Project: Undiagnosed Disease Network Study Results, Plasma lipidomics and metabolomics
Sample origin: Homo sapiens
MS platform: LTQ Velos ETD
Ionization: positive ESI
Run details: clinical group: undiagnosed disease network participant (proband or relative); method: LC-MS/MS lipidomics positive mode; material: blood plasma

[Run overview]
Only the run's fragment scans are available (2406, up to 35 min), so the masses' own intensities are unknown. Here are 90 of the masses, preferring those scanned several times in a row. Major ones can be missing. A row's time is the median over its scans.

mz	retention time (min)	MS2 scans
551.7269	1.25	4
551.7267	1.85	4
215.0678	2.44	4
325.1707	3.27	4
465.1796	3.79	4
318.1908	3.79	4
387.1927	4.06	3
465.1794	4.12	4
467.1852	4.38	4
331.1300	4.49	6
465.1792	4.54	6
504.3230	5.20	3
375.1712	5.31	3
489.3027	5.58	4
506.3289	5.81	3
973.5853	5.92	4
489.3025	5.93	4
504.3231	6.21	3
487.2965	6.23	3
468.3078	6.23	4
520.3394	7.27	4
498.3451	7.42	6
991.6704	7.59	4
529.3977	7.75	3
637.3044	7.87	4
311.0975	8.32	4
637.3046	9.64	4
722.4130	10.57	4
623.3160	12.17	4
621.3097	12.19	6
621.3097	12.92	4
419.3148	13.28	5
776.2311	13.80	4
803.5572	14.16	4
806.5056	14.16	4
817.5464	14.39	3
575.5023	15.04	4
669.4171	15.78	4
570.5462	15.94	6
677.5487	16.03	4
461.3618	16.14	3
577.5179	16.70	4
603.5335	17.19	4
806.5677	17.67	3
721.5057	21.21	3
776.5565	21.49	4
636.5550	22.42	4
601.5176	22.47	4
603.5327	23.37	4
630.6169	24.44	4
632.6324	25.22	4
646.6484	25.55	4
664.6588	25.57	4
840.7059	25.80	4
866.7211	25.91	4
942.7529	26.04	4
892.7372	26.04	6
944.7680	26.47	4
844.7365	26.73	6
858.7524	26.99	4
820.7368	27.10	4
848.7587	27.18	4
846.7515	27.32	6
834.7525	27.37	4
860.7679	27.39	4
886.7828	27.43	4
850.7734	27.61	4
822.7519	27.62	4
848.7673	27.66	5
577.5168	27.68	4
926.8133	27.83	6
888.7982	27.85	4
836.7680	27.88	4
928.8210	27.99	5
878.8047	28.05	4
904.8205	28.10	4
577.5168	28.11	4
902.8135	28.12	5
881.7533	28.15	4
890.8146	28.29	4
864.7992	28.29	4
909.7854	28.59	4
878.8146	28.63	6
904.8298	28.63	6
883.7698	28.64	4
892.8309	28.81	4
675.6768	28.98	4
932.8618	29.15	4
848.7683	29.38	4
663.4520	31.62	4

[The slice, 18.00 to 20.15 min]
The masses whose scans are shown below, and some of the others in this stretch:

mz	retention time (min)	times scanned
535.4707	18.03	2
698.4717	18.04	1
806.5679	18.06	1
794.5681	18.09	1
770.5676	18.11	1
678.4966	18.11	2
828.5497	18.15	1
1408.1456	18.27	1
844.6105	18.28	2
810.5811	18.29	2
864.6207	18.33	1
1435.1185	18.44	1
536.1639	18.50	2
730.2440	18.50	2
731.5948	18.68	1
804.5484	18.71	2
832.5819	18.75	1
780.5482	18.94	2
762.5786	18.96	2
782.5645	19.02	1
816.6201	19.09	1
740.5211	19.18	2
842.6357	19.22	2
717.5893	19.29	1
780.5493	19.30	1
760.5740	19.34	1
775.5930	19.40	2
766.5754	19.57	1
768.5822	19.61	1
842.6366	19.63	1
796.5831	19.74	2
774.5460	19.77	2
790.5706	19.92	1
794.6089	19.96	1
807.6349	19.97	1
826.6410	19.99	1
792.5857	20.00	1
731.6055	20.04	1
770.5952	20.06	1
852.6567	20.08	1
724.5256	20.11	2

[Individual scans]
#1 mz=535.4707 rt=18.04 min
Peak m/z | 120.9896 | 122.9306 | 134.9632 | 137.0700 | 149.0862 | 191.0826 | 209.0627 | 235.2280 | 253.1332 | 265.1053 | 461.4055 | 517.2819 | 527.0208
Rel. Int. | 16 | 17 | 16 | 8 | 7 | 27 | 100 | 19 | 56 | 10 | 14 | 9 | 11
The ion is C34H63O4+. This scan alone may not settle the call. Much of the strong signal is not assigned to this ion.

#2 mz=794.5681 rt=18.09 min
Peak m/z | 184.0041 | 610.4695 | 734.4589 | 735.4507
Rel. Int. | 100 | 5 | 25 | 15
Ion formula probably C45H81NO8P+. This scan alone may not settle the call.

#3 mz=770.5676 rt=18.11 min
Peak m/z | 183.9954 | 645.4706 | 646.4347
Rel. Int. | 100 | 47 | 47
Tentatively the lipid PE 38:3 (C43H80NO8P, [M+H]+). Confidence 0.56.

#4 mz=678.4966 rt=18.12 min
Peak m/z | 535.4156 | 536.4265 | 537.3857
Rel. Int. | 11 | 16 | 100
Ion formula probably C36H71NO8P+. The selected precursor is its M+2 isotope peak.

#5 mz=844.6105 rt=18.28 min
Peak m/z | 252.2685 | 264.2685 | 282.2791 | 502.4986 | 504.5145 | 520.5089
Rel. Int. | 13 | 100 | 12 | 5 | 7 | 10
Likely the lipid Hex2Cer 34:1;O2 (C46H87NO13, [M+H-H2O]+). Confidence 0.77.
Annotated peaks:
- 252.2685 C17H34N+
- 264.2685 C18H34N+
- 282.2791 C18H36NO+
- 502.4986 C34H64NO+
- 504.5145 C34H66NO+
- 520.5089 C34H66NO2+

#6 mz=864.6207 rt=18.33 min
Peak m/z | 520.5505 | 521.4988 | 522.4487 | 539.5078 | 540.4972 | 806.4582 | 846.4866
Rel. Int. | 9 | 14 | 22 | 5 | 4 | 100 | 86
Ion formula probably C46H88NO13+. The selected precursor is its M+2 isotope peak.

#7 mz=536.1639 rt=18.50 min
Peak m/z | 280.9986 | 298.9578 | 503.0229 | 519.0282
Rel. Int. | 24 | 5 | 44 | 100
Reads as siloxane background ion. This scan alone may not settle the call. Confidence 0.93.

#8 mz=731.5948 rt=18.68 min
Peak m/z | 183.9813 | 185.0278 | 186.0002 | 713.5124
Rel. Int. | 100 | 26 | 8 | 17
Ion formula probably C41H82N2O6P+. The selected precursor is its M+2 isotope peak.

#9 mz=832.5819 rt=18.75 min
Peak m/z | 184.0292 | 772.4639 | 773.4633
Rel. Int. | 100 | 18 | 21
Ion formula probably C48H83NO8P+. Confidence 0.59.
Annotated peaks:
- 184.0292 C8H9O3P+•

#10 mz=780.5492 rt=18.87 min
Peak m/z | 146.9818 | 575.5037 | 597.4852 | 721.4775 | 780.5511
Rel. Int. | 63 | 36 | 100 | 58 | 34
Likely formula C42H80NO8P ([M+Na]+, ion C42H80NNaO8P+). Confidence 0.83.
Annotated peaks:
- 146.9818 C2H5NaO4P+
- 575.5037 C37H67O4+
- 721.4775 C39H71NaO8P+
- 780.5511 C42H80NNaO8P+ (precursor)

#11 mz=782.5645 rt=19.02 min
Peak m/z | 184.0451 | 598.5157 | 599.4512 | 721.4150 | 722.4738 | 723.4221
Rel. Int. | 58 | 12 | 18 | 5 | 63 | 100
Ion formula probably C42H82NNaO8P+. Much of the strong signal is not assigned to this ion.

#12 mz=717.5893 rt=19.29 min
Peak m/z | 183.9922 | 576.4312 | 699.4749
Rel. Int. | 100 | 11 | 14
Tentatively the lipid SM 35:1;O2 (C40H81N2O6P, [M+H]+). This scan alone may not settle the call. Confidence 0.69.
Annotated peaks:
- 183.9922 C7H5O4P+•

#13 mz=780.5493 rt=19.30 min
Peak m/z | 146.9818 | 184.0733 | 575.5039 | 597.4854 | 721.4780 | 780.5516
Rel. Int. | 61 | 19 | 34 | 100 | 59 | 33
Likely formula C42H80NO8P ([M+Na]+, ion C42H80NNaO8P+). Confidence 0.83.
Annotated peaks:
- 146.9818 C2H5NaO4P+
- 575.5039 C37H67O4+
- 721.4780 C39H71NaO8P+
- 780.5516 C42H80NNaO8P+ (precursor)

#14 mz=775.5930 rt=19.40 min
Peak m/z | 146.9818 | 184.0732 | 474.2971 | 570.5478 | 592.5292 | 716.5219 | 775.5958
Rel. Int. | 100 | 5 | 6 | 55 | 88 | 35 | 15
Ion formula probably C42H84N2O8P+. This scan alone may not settle the call. Confidence 0.77.
Annotated peaks:
- 184.0732 C5H15NO4P+
- 474.2971 C24H45NO6P+
- 592.5292 C37H70NO4+
- 716.5219 C39H75NO8P+
- 775.5958 C42H84N2O8P+ (precursor)

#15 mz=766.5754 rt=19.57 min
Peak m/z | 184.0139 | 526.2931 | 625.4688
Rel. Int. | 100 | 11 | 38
Ion formula probably C44H81NO7P+. This scan alone may not settle the call. Confidence 0.65.
Annotated peaks:
- 526.2931 C27H45NO7P+

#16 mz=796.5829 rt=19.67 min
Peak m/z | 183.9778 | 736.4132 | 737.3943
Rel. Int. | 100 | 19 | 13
The ion is C45H83NO8P+.

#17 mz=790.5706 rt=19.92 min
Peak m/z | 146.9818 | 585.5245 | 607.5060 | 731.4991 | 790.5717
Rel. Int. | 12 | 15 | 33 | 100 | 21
Likely formula C44H82NO7P ([M+Na]+, ion C44H82NNaO7P+). Confidence 0.77.
Annotated peaks:
- 146.9818 C2H5NaO4P+
- 585.5245 C39H69O3+
- 731.4991 C41H73NaO7P+
- 790.5717 C44H82NNaO7P+ (precursor)

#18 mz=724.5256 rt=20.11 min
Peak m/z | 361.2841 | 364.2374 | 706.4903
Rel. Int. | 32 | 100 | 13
Ion formula probably C41H75NO7P+. Confidence 0.83. Class: Glycerophospholipids. This scan alone may not settle the call.
Annotated peaks:
- 706.4903 C41H71O7P+•

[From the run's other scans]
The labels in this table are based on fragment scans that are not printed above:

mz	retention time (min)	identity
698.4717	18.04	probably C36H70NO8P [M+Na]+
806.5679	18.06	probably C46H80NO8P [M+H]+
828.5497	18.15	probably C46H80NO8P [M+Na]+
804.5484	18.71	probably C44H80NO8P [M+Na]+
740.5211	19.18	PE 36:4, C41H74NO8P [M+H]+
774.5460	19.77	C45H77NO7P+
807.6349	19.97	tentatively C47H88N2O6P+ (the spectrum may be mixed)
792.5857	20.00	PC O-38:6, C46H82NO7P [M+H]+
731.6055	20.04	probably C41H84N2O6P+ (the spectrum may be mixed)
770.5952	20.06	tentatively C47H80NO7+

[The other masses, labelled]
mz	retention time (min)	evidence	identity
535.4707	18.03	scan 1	probably C34H63O4+ (the spectrum may be mixed)
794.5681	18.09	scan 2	tentatively C45H81NO8P+
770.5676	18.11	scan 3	tentatively PE 38:3, C43H80NO8P [M+H]+
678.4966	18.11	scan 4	perhaps an isotope peak of C36H71NO8P+
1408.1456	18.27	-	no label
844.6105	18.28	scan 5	likely Hex2Cer 34:1;O2, C46H87NO13 [M+H-H2O]+
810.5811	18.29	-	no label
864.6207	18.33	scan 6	perhaps an isotope peak of C46H88NO13+
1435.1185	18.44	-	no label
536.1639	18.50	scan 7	probably a siloxane background ion
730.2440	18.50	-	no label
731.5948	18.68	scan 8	perhaps an isotope peak of C41H82N2O6P+
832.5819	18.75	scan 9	tentatively C48H83NO8P+
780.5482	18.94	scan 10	probably C42H80NO8P [M+Na]+
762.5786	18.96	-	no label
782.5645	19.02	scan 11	tentatively C42H82NNaO8P+ (the spectrum may be mixed)
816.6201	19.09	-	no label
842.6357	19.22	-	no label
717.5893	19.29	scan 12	tentatively SM 35:1;O2, C40H81N2O6P [M+H]+
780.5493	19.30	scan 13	probably C42H80NO8P [M+Na]+
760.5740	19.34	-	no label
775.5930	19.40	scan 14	tentatively C42H84N2O8P+
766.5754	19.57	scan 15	tentatively C44H81NO7P+
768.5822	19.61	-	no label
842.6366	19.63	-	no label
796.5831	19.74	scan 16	probably C45H83NO8P+
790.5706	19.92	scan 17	probably C44H82NO7P [M+Na]+
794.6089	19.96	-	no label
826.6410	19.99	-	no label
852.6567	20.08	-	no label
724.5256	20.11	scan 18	tentatively C41H75NO7P+